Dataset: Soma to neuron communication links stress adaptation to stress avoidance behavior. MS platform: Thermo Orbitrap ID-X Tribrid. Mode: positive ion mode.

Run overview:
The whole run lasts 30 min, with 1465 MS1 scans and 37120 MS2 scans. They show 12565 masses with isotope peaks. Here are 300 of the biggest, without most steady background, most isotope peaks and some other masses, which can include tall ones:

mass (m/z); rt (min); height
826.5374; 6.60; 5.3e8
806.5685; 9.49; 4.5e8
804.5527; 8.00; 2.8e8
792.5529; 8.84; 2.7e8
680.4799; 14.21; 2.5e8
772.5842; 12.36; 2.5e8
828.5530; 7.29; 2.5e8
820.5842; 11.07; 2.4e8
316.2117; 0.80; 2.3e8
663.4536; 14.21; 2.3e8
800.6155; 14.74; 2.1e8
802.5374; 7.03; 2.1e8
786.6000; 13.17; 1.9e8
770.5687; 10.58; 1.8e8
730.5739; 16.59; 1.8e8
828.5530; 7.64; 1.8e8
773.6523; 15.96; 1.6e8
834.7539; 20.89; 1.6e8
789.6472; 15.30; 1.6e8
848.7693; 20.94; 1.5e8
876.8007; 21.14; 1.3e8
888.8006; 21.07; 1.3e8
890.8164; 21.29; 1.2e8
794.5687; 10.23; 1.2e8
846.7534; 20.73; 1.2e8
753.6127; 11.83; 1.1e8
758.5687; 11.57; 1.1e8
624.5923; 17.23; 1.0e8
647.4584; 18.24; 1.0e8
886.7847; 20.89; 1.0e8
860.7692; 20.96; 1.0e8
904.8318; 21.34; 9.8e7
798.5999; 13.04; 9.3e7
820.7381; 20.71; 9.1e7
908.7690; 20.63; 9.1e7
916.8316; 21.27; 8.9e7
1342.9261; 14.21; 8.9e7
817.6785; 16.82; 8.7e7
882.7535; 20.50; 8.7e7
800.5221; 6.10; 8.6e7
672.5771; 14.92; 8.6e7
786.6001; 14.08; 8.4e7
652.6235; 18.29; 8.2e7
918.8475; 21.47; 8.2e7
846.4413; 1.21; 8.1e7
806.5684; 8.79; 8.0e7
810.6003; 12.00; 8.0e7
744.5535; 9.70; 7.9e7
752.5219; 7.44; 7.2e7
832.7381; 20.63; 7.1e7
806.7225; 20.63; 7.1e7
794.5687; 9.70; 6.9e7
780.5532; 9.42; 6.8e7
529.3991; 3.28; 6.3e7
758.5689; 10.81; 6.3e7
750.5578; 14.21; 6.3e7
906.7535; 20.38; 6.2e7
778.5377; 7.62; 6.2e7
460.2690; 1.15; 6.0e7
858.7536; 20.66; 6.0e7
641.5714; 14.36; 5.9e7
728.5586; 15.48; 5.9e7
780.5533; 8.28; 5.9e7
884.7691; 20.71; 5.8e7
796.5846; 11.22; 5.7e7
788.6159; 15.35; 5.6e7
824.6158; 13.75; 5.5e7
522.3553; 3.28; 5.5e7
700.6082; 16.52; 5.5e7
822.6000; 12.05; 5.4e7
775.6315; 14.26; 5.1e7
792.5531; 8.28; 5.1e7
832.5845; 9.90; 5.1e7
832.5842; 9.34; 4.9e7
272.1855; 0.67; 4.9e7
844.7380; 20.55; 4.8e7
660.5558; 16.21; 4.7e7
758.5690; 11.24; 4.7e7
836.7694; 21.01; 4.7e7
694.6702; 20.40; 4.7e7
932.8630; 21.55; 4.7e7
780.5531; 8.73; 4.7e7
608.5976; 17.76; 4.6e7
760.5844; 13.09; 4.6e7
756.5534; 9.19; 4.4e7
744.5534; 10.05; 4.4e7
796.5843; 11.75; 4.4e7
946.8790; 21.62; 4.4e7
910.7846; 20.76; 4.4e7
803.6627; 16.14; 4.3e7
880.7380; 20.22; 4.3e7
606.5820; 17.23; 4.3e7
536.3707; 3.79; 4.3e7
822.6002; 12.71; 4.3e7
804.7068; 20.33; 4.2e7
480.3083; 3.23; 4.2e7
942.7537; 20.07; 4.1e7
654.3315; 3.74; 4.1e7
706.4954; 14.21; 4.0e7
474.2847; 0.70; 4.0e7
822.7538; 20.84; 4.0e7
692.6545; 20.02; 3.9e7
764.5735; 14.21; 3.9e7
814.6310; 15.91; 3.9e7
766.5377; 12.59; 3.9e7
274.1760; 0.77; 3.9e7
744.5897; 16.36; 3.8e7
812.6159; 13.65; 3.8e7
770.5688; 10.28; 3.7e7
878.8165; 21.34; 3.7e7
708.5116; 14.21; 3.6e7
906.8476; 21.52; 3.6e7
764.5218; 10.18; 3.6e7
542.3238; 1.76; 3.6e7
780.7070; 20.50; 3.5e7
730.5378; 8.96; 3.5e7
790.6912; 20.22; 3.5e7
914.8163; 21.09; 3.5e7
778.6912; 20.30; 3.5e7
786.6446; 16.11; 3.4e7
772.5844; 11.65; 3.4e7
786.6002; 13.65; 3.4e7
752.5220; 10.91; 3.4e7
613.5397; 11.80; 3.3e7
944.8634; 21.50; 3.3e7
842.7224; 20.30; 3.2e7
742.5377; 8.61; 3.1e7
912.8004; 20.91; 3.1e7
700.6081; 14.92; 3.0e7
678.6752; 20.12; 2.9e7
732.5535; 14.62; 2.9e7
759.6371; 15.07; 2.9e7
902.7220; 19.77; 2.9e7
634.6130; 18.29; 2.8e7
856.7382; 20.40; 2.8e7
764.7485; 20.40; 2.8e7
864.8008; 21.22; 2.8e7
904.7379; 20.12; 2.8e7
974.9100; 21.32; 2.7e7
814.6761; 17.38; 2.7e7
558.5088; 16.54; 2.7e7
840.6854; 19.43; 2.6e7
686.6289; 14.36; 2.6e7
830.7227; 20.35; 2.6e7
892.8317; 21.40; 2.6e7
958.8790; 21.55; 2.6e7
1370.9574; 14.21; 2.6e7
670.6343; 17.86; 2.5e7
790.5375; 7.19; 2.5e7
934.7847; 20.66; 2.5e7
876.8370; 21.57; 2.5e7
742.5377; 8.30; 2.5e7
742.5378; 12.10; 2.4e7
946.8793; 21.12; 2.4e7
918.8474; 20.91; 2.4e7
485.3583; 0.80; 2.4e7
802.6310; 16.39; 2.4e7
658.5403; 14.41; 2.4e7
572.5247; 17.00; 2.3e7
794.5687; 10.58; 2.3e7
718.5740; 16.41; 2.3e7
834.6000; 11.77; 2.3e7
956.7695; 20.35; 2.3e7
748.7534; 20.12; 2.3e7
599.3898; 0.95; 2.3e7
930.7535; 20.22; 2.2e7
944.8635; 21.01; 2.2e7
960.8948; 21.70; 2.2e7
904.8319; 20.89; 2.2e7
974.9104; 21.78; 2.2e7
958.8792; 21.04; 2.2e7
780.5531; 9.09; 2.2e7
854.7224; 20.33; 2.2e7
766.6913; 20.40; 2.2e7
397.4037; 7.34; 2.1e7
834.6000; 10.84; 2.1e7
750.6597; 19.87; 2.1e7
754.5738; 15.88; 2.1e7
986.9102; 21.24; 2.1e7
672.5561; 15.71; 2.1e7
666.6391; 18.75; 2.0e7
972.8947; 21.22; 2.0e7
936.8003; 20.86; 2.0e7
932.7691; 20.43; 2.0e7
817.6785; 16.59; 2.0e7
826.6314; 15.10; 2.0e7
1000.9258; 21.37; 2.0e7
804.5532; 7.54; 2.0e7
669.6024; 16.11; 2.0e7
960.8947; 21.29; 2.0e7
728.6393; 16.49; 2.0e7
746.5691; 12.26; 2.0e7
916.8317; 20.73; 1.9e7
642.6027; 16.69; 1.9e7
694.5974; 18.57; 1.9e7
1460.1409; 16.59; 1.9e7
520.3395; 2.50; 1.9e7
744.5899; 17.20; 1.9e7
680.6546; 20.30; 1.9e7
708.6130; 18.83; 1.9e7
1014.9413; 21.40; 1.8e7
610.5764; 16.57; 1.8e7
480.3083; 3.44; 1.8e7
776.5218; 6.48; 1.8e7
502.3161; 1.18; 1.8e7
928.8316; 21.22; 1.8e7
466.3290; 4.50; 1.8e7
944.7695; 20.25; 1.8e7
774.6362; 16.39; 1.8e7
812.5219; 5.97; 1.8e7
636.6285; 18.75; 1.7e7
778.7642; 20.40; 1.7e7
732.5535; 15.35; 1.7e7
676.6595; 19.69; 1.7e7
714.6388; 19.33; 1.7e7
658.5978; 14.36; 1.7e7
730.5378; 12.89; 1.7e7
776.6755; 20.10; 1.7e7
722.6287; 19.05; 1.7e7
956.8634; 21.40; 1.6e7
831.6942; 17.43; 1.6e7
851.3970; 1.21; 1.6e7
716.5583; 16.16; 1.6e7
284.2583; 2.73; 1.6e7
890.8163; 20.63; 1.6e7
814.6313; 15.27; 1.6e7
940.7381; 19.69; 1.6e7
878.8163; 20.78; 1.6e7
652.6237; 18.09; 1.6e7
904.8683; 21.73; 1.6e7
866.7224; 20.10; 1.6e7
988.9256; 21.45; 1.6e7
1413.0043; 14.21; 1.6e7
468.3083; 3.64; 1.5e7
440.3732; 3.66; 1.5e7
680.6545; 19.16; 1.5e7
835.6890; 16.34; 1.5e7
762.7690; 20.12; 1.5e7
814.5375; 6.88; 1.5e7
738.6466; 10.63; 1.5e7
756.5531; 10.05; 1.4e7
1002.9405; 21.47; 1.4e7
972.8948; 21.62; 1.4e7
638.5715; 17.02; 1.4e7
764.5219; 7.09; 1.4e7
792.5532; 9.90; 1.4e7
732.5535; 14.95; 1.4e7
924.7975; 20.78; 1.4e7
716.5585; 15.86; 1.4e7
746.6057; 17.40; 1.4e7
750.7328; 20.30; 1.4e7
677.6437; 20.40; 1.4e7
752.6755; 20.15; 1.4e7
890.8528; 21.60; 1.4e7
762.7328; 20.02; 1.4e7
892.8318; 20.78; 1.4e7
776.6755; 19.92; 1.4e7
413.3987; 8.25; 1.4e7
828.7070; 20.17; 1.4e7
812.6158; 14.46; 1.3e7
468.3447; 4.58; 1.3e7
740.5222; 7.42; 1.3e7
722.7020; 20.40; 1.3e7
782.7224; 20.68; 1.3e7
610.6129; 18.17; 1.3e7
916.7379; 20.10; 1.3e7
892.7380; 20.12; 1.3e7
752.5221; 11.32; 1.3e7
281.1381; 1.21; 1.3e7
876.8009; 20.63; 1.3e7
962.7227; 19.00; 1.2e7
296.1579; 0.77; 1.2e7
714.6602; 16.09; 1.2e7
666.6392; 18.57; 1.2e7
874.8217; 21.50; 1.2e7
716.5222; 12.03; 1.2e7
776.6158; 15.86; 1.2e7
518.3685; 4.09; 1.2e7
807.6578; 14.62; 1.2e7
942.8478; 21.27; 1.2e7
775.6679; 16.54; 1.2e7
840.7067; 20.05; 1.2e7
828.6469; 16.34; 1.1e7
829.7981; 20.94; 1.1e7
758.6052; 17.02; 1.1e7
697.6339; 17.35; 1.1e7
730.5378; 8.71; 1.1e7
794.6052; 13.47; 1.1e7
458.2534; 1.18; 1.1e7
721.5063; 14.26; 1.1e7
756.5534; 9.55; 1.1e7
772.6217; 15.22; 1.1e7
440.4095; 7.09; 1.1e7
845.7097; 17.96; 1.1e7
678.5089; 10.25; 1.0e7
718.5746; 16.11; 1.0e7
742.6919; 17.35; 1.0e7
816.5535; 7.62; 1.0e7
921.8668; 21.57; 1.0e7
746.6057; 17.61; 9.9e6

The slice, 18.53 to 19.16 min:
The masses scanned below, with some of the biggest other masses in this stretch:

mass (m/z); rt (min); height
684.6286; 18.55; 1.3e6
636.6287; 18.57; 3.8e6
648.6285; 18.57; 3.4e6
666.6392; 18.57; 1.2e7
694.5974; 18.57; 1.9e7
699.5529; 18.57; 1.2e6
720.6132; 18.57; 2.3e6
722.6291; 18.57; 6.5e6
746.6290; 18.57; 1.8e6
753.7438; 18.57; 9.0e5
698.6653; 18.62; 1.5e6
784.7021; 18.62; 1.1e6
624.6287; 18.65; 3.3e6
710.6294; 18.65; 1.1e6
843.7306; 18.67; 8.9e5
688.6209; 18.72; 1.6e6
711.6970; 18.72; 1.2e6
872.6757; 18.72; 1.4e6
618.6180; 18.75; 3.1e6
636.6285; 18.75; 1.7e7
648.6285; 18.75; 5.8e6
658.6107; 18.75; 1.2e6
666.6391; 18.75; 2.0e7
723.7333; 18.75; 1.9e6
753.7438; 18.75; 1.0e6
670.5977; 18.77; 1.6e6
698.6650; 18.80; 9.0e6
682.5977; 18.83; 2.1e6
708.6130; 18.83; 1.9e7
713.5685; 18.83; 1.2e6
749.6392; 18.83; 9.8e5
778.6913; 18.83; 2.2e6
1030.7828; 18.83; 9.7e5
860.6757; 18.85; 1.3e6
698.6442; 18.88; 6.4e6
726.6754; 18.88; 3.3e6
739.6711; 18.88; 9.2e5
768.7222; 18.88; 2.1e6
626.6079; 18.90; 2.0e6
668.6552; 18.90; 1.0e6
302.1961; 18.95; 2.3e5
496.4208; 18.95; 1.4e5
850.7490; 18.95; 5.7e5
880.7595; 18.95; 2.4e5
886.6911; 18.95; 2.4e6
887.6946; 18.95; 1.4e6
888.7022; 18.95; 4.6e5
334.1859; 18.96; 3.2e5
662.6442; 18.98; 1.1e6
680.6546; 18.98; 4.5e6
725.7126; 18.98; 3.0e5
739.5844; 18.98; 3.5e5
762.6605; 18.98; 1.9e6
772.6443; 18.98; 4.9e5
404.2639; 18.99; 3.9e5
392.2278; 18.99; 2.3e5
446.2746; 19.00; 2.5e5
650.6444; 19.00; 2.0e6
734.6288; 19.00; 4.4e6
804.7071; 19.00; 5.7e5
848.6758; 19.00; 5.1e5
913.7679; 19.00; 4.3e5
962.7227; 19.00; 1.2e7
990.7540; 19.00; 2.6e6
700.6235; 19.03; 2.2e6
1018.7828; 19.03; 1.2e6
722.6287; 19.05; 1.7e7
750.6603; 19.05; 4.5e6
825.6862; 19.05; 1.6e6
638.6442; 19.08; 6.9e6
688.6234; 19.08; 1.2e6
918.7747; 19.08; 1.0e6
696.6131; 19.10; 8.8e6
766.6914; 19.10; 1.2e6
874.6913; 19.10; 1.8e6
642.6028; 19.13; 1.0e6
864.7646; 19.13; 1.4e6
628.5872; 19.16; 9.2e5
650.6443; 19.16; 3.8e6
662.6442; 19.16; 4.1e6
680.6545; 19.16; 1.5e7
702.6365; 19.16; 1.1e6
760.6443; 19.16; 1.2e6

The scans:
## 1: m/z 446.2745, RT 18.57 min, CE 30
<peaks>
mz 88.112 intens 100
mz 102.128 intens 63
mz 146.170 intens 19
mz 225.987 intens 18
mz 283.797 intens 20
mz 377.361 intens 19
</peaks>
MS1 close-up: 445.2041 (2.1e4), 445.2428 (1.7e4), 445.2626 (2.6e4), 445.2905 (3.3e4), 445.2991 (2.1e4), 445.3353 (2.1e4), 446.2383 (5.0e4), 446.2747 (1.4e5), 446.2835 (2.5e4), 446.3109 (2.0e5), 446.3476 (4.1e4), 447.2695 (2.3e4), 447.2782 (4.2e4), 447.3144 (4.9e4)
Small ions: 102.128 C6H16N+, 88.112 C5H14N+. No confident formula. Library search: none. The spectrum may be mixed.

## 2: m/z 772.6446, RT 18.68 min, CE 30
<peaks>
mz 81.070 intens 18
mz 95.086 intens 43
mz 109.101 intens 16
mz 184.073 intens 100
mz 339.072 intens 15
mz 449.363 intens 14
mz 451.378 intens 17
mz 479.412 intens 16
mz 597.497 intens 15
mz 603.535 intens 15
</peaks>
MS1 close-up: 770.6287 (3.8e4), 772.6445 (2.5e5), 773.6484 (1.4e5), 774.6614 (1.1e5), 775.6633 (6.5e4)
Small ions: 109.101 C8H13+, 95.086 C7H11+, 81.070 C6H9+. No confident formula. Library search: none.

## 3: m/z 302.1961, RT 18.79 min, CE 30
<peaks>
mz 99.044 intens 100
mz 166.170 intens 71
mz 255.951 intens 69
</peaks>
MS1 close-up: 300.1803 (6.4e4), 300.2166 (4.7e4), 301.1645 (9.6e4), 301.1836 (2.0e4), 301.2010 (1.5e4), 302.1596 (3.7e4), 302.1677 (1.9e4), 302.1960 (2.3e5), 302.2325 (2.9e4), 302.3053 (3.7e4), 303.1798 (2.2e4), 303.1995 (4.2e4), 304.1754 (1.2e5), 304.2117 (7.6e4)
Tentative composition C15H28NO5+. This scan alone may not settle the call. (p = 0.79)

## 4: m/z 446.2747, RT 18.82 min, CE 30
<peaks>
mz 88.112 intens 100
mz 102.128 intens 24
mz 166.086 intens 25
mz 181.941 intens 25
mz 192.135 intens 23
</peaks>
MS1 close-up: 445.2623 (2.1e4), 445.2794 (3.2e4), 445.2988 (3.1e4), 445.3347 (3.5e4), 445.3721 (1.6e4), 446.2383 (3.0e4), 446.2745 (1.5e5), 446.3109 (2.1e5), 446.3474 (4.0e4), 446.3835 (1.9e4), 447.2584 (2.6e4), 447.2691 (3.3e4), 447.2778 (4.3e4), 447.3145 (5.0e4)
Small ions: 102.128 C6H16N+, 88.112 C5H14N+. No confident formula. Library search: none. The spectrum may be mixed.

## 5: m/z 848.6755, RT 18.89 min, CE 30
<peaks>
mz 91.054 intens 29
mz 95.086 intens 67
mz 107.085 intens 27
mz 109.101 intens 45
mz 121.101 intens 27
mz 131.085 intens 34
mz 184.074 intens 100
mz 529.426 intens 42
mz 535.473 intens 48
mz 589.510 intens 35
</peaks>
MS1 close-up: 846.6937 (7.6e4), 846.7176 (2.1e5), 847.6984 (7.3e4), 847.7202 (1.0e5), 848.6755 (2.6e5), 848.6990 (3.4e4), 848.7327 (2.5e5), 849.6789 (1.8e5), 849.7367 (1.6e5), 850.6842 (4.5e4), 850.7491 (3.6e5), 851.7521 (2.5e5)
Small ions: 131.085 C10H11+, 109.101 C8H13+, 107.085 C8H11+, 95.086 C7H11+, 91.054 C7H7+. No confident formula. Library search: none. The spectrum may be mixed.

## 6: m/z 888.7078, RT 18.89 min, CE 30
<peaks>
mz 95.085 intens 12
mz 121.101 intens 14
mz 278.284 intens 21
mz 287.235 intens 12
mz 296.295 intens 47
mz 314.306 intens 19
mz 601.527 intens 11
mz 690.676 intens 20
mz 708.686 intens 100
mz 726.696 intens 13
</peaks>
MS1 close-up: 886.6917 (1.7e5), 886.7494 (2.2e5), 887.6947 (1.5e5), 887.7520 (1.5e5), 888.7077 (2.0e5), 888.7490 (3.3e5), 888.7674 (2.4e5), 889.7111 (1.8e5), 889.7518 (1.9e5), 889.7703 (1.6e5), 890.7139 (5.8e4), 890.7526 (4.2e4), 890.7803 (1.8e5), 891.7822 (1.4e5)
Tentative composition C57H94NO6+. This scan alone may not settle the call. (p = 0.72) The spectrum may be mixed.

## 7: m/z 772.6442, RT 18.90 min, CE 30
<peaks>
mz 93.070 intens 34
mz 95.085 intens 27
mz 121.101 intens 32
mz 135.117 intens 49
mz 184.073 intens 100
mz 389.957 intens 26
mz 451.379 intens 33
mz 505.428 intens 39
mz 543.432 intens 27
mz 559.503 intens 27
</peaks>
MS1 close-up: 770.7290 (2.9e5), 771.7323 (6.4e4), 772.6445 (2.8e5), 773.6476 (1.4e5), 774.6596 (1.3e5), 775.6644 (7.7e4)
Small ions: 121.101 C9H13+, 95.085 C7H11+, 93.070 C7H9+. No confident formula. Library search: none.

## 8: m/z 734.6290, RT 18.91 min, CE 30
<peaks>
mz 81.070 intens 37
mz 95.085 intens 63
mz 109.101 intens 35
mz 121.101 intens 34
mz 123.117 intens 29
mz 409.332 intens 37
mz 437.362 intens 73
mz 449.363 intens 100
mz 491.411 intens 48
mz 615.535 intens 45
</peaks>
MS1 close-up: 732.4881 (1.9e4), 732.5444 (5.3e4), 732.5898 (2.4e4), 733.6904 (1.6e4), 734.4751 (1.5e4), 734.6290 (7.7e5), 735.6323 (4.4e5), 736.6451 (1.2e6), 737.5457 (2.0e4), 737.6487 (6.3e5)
Lipid: TG 42:3 (C45H80O6, [M+NH4]+). Sum composition; the individual chains are not resolved.

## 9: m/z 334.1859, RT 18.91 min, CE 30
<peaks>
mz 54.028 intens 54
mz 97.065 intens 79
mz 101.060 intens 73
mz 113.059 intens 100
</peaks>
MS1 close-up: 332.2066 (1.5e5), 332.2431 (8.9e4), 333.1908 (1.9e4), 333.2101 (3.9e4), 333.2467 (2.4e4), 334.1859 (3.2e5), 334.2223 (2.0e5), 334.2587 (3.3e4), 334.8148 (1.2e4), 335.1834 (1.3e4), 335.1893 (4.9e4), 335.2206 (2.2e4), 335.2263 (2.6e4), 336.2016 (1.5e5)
Tentative composition C15H28NO7+. (p = 0.71)

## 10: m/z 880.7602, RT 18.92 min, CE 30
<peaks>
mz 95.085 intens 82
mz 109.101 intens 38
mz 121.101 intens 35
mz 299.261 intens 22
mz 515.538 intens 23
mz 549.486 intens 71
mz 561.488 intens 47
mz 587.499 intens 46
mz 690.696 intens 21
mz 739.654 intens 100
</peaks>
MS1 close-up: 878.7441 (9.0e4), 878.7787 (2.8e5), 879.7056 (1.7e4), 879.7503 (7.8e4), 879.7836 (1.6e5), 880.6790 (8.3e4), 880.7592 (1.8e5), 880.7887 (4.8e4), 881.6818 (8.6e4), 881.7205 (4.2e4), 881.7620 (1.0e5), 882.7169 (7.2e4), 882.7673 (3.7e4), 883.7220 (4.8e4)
Small ions: 121.101 C9H13+, 109.101 C8H13+, 95.085 C7H11+. No confident formula. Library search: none.

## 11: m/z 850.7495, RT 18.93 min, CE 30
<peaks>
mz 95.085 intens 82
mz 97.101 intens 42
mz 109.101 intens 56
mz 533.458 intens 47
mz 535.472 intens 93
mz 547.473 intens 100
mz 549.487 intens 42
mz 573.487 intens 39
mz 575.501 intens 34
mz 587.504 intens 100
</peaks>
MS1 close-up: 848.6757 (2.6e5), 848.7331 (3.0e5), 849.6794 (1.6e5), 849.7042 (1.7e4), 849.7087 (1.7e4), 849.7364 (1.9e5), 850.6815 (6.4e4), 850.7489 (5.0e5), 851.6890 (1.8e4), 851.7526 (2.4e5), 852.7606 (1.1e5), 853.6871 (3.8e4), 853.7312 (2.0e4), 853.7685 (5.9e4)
Tentative composition C52H100NO7+. (p = 0.61)

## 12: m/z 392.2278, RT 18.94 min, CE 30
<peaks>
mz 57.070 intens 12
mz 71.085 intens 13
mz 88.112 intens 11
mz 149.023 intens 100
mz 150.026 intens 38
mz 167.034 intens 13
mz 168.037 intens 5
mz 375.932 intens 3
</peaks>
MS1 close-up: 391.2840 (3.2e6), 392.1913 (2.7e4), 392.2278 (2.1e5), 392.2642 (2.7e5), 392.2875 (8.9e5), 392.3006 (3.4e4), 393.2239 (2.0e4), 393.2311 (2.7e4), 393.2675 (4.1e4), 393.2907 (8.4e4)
Tentative composition C18H34NO8+. This spectrum alone may not be enough to confirm it. (p = 0.64) The spectrum may be mixed.

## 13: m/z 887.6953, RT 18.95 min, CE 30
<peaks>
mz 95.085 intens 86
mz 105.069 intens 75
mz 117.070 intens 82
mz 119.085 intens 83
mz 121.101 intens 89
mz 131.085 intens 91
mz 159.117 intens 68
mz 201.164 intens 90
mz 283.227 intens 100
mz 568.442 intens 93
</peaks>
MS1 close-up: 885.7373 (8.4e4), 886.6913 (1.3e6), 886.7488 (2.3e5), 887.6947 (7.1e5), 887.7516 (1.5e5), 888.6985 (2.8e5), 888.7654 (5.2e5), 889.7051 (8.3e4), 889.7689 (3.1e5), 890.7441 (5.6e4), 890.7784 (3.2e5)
Tentative composition C57H92NO6+.

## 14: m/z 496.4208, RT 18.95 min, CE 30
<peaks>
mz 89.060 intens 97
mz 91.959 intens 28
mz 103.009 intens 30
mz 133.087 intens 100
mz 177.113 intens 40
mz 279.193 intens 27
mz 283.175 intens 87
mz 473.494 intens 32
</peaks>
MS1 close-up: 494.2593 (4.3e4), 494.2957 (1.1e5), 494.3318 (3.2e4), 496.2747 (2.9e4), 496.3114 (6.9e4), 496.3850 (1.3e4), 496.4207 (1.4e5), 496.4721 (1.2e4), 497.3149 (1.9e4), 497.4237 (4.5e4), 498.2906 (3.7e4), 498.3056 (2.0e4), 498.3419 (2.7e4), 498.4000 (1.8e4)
Tentative composition C26H58NO7+. This scan alone may not settle the call. (p = 0.70).
Possible structures for C26H54O7 [M+NH4]+ (probability): 3,6,9,12,15,18-Hexaoxadotriacontan-1-ol, CCCCCCCCCCCCCCOCCOCCOCCOCCOCCOCCO 0.11; none of these 0.89

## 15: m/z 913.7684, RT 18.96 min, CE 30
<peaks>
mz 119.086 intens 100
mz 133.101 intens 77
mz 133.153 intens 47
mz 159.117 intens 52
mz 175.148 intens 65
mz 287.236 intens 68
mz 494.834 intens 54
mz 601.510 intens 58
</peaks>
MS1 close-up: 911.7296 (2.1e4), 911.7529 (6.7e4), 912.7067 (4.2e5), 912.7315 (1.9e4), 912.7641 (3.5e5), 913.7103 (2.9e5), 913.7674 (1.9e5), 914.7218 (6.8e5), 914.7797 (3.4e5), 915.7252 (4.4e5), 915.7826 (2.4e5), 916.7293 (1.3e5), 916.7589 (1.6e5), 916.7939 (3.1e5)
Tentative composition C57H102NO7+. The spectrum may be mixed.

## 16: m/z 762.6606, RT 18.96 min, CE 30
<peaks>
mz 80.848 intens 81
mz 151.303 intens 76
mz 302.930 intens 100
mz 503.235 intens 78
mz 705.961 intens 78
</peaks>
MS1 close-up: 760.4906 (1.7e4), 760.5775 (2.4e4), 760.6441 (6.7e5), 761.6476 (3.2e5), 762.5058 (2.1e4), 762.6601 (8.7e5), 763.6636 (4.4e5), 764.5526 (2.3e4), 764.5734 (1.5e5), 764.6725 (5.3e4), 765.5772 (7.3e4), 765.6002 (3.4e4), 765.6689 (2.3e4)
Tentative composition C47H88NO6+. This scan alone may not settle the call. Much of the strong signal is not assigned to this ion.

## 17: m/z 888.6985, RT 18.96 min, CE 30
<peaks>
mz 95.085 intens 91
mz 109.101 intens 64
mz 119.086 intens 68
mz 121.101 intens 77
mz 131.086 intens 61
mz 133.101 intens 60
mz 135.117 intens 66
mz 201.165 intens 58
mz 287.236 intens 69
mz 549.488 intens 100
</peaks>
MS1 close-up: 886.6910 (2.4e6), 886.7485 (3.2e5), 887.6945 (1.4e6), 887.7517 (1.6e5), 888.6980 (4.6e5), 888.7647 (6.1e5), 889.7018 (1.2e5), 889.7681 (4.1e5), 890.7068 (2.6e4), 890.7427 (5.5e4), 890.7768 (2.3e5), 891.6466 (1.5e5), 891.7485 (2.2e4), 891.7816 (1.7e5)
Tentative composition C57H92NO6+. The spectrum may be mixed.

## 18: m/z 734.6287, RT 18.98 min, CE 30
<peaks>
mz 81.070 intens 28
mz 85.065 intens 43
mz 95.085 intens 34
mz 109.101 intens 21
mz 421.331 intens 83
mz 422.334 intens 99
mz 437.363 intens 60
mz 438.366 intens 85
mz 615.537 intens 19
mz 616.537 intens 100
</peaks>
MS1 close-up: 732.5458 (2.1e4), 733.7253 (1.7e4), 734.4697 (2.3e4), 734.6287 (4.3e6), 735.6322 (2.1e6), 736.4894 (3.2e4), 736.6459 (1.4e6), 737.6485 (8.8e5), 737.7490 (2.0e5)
The ion is C45H84NO6+. (p = 1.00)

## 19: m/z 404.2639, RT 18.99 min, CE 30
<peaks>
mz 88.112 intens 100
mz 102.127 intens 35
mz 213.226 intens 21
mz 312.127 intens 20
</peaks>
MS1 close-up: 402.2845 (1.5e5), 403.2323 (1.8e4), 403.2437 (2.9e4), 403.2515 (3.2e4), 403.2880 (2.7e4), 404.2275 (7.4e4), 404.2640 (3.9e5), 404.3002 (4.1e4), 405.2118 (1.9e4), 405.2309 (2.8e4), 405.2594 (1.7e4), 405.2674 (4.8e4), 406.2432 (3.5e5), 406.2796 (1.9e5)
Tentative composition C20H38NO7+. This scan alone may not settle the call. (p = 0.83)

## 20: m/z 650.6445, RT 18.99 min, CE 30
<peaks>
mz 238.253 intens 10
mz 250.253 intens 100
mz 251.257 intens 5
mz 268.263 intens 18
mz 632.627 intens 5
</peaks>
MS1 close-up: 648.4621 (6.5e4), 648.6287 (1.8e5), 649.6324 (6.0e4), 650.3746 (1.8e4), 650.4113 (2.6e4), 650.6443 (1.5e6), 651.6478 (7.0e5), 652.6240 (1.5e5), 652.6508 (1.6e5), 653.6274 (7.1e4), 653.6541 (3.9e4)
Likely formula C42H83NO3 ([M+H]+, ion C42H84NO3+). (p = 0.99)

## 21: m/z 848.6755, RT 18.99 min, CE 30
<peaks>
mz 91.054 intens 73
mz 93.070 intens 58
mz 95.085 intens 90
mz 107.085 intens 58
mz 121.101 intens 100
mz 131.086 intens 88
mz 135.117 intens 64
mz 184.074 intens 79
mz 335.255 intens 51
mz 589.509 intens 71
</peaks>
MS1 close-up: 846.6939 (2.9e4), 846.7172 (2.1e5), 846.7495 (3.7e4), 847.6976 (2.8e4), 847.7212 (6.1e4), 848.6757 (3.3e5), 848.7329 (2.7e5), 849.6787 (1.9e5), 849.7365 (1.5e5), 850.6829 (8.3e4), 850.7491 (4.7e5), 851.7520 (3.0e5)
Small ions: 121.101 C9H13+, 107.085 C8H11+, 95.085 C7H11+, 93.070 C7H9+, 91.054 C7H7+. No confident formula. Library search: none.

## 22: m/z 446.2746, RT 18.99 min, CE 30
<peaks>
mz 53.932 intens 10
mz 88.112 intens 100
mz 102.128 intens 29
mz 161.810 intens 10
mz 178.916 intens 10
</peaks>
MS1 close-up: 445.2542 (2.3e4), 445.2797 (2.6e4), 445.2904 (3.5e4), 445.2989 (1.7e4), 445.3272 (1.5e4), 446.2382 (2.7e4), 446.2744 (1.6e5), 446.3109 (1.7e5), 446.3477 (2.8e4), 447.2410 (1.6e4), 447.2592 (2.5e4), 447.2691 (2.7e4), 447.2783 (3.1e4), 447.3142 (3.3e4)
Small ions: 102.128 C6H16N+, 88.112 C5H14N+. Formula candidates: C22H40NO8+, score 0.60. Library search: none. The spectrum may be mixed.

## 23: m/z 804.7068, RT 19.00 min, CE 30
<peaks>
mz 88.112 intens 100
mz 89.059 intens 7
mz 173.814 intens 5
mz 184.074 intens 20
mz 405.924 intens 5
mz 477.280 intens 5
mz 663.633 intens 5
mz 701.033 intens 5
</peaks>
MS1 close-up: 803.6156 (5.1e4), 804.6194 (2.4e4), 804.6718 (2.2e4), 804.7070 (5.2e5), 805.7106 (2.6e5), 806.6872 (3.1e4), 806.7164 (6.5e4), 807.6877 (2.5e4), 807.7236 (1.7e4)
Tentative composition C50H94NO6+. This scan alone may not settle the call. (p = 0.83)

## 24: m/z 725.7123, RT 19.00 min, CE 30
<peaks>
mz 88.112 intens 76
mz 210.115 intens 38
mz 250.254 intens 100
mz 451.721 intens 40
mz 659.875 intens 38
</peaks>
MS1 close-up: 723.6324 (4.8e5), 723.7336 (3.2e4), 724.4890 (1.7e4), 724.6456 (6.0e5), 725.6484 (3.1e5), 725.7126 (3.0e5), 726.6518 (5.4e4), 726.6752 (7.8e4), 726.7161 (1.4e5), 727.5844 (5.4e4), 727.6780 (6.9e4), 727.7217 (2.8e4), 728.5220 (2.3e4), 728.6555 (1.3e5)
Tentative composition C45H93N2O4+. This scan alone may not settle the call. The spectrum may be mixed.

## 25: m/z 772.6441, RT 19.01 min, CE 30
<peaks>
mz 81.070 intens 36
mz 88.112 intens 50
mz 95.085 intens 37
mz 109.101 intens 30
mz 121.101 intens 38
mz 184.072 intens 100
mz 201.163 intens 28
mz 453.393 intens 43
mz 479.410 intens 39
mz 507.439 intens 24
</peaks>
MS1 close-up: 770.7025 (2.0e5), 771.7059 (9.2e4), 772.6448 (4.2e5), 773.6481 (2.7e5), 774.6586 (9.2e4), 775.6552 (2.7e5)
Small ions: 121.101 C9H13+, 109.101 C8H13+, 95.085 C7H11+, 88.112 C5H14N+, 81.070 C6H9+. No confident formula. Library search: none.

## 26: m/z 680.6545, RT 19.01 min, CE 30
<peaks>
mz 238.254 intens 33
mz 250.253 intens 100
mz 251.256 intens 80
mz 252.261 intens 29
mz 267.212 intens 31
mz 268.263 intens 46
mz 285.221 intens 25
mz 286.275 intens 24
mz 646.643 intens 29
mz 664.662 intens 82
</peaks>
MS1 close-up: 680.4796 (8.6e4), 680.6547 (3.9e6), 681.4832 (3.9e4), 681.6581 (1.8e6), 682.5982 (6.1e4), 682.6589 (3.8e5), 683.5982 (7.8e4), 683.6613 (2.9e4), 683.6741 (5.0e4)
The ion is C43H86NO4+. This scan alone may not settle the call.

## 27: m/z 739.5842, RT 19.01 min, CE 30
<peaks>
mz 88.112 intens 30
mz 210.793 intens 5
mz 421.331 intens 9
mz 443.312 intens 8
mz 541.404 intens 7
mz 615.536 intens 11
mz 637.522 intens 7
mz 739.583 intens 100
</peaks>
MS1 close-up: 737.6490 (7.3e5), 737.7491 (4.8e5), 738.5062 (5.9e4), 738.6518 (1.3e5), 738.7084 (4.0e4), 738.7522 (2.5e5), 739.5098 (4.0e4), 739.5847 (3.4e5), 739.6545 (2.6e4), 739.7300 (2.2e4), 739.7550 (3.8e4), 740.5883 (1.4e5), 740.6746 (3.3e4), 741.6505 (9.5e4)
Comes out with scan 8, and together they fit one molecule, C45H80O6, as [M+NH4]+ there and [M+Na]+ here. The ion is then C45H80NaO6+.

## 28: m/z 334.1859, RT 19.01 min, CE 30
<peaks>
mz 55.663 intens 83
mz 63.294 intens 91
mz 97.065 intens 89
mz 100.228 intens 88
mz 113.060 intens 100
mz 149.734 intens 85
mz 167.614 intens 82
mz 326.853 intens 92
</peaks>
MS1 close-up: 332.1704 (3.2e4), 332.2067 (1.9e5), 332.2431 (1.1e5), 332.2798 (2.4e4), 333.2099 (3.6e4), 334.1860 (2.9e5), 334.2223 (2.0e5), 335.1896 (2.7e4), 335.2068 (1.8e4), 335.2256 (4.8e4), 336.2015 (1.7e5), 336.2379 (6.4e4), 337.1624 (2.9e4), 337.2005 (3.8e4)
Tentative composition C15H28NO7+. Much of the strong signal is not assigned to this ion.

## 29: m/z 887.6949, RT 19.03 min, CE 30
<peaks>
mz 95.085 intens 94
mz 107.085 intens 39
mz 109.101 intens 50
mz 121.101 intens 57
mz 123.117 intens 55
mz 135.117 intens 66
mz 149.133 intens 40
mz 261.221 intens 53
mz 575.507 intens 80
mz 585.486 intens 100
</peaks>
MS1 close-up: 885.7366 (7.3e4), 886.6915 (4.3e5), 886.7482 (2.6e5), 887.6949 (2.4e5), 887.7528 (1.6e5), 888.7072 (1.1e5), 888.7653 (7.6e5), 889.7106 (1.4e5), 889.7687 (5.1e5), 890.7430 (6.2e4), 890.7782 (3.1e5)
Small ions: 135.117 C10H15+, 123.117 C9H15+, 121.101 C9H13+, 109.101 C8H13+, 95.085 C7H11+. No confident formula. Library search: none.

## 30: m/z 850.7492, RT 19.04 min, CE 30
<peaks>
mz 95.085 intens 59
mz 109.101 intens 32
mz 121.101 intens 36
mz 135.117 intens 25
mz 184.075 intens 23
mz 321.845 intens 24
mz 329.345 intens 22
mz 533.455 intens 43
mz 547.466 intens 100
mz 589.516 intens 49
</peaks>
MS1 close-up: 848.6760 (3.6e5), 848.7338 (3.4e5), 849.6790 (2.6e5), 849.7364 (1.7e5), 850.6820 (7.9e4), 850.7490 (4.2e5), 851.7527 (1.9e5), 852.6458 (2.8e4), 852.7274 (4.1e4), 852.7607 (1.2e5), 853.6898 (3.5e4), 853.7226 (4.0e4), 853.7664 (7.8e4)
Tentative composition C52H100NO7+. This scan alone may not settle the call. (p = 0.78)

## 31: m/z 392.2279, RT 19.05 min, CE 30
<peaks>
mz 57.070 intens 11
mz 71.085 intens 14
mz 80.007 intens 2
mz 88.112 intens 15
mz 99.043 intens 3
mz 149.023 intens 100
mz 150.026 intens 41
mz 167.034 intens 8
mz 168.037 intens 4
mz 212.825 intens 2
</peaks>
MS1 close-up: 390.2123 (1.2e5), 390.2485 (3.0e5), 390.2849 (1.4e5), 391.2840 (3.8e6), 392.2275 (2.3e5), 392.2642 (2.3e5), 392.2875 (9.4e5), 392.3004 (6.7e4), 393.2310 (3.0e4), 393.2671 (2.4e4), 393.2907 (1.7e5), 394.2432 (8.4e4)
Tentative composition C18H34NO8+. This spectrum alone may not be enough to confirm it. (p = 0.65) The spectrum may be mixed.

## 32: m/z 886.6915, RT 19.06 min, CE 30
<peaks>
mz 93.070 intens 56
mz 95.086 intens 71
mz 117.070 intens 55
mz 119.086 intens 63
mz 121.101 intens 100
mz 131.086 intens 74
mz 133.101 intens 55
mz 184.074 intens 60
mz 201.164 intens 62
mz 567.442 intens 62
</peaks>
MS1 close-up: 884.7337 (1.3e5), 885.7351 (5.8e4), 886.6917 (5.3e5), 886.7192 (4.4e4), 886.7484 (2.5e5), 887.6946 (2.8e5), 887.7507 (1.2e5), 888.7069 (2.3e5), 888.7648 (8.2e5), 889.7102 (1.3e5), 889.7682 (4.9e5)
Small ions: 131.086 C10H11+, 121.101 C9H13+, 119.086 C9H11+, 95.086 C7H11+, 93.070 C7H9+. No confident formula. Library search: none.

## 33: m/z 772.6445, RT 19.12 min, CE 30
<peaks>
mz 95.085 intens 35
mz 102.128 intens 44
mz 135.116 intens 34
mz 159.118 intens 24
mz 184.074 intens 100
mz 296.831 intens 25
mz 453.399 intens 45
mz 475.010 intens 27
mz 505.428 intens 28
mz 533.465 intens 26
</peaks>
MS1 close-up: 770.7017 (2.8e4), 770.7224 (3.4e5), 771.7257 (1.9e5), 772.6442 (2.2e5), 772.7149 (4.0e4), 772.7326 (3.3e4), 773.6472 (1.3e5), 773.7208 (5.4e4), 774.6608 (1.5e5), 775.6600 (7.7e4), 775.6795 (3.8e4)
Small ions: 135.116 C10H15+, 102.128 C6H16N+, 95.085 C7H11+. No confident formula. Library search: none.

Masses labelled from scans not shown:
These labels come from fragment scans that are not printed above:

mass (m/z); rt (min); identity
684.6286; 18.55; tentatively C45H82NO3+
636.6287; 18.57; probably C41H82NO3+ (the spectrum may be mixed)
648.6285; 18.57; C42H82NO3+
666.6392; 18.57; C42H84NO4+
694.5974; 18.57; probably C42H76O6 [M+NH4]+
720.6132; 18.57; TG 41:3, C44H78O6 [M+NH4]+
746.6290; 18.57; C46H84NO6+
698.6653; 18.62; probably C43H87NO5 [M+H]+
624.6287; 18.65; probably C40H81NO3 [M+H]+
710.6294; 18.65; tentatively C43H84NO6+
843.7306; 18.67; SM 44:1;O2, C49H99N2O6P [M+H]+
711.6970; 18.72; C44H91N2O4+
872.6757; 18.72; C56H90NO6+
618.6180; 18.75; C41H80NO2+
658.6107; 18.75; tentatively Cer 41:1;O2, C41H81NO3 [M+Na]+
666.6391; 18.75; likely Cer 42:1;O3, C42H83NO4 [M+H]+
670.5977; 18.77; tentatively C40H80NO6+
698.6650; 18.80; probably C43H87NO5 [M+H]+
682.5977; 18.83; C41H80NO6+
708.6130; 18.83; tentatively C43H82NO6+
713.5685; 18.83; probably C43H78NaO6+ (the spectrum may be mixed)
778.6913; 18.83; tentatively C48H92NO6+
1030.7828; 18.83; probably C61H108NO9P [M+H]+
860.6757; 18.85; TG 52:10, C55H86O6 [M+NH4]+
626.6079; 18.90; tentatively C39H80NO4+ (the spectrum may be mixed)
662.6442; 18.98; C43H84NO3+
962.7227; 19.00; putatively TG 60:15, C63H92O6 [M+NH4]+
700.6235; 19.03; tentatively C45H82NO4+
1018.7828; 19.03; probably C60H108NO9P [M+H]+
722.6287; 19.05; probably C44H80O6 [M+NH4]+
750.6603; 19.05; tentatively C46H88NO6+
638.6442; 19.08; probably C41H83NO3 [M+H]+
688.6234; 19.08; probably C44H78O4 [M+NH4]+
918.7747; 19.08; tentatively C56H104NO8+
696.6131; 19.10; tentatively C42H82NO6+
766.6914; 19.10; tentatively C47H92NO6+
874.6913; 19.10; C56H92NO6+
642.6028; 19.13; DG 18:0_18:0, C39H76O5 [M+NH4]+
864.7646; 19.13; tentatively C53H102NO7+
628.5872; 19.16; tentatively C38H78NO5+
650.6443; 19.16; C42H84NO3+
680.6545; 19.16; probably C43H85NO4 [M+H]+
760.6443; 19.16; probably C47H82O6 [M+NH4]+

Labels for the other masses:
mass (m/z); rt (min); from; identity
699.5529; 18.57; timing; probably [M+Na]+ of the molecule that gives 694.5974 (C42H76O6)
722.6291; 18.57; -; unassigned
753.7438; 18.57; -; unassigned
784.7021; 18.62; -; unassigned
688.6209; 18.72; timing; probably [M+Na]+ of the molecule that gives 666.6391 (likely Cer 42:1;O3)
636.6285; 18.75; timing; probably [M+H]+ of the molecule that gives 658.6107 (tentatively Cer 41:1;O2)
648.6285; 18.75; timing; probably [M+H-H2O]+ of the molecule that gives 666.6391 (likely Cer 42:1;O3)
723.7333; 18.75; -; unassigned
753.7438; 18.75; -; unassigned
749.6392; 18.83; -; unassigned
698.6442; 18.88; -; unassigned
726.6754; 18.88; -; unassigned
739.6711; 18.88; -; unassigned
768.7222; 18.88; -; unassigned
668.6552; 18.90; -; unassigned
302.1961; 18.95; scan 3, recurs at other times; tentatively C15H28NO5+ (perhaps background, or a peak's tail)
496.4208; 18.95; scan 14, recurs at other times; tentatively C26H58NO7+ (perhaps background, or a peak's tail)
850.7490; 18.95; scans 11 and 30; tentatively C52H100NO7+
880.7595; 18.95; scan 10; unassigned
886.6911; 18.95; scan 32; unassigned
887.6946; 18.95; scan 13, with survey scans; probably an isotope peak of 886.6911
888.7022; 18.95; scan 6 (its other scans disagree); tentatively C57H94NO6+ (the spectrum may be mixed)
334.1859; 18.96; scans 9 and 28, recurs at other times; tentatively C15H28NO7+ (perhaps background, or a peak's tail)
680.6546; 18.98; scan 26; probably C43H86NO4+
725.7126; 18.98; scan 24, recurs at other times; tentatively C45H93N2O4+ (the spectrum may be mixed) (perhaps background, or a peak's tail)
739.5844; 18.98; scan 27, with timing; probably [M+Na]+ of the molecule that gives 734.6288 (TG 42:3)
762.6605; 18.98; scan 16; tentatively C47H88NO6+ (the spectrum may be mixed)
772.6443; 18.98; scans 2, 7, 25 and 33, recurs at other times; unassigned (perhaps background, or a peak's tail)
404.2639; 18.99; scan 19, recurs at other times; tentatively C20H38NO7+ (perhaps background, or a peak's tail)
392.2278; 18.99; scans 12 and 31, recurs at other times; tentatively C18H34NO8+ (the spectrum may be mixed) (perhaps background, or a peak's tail)
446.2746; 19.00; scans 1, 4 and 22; unassigned
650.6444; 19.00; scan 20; probably C42H83NO3 [M+H]+
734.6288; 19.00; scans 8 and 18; TG 42:3, C45H80O6 [M+NH4]+
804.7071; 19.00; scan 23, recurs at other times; tentatively C50H94NO6+ (perhaps background, or a peak's tail)
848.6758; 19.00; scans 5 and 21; unassigned
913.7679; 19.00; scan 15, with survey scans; probably an isotope peak of 912.7643
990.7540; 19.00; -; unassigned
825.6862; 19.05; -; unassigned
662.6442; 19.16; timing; probably [M+H-H2O]+ of the molecule that gives 680.6545 (C43H85NO4)
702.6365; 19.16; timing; probably [M+Na]+ of the molecule that gives 680.6545 (C43H85NO4)

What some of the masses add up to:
- At 18.57 min, 2 masses probably come from one molecule, C42H76O6: 694.5974 [M+NH4]+ and 699.5529 [M+Na]+.
- At 18.75 min, 3 masses probably come from one molecule, likely Cer 42:1;O3 (C42H83NO4): 666.6391 [M+H]+, 688.6209 [M+Na]+ and 648.6285 [M+H-H2O]+.
- At 18.75 min, 2 masses probably come from one molecule, tentatively Cer 41:1;O2 (C41H81NO3): 658.6107 [M+Na]+ and 636.6285 [M+H]+.
- At 19.00 min, 2 masses probably come from one molecule, TG 42:3 (C45H80O6): 734.6288 [M+NH4]+ and 739.5844 [M+Na]+.
- At 19.16 min, 3 masses probably come from one molecule, C43H85NO4: 680.6545 [M+H]+, 702.6365 [M+Na]+ and 662.6442 [M+H-H2O]+.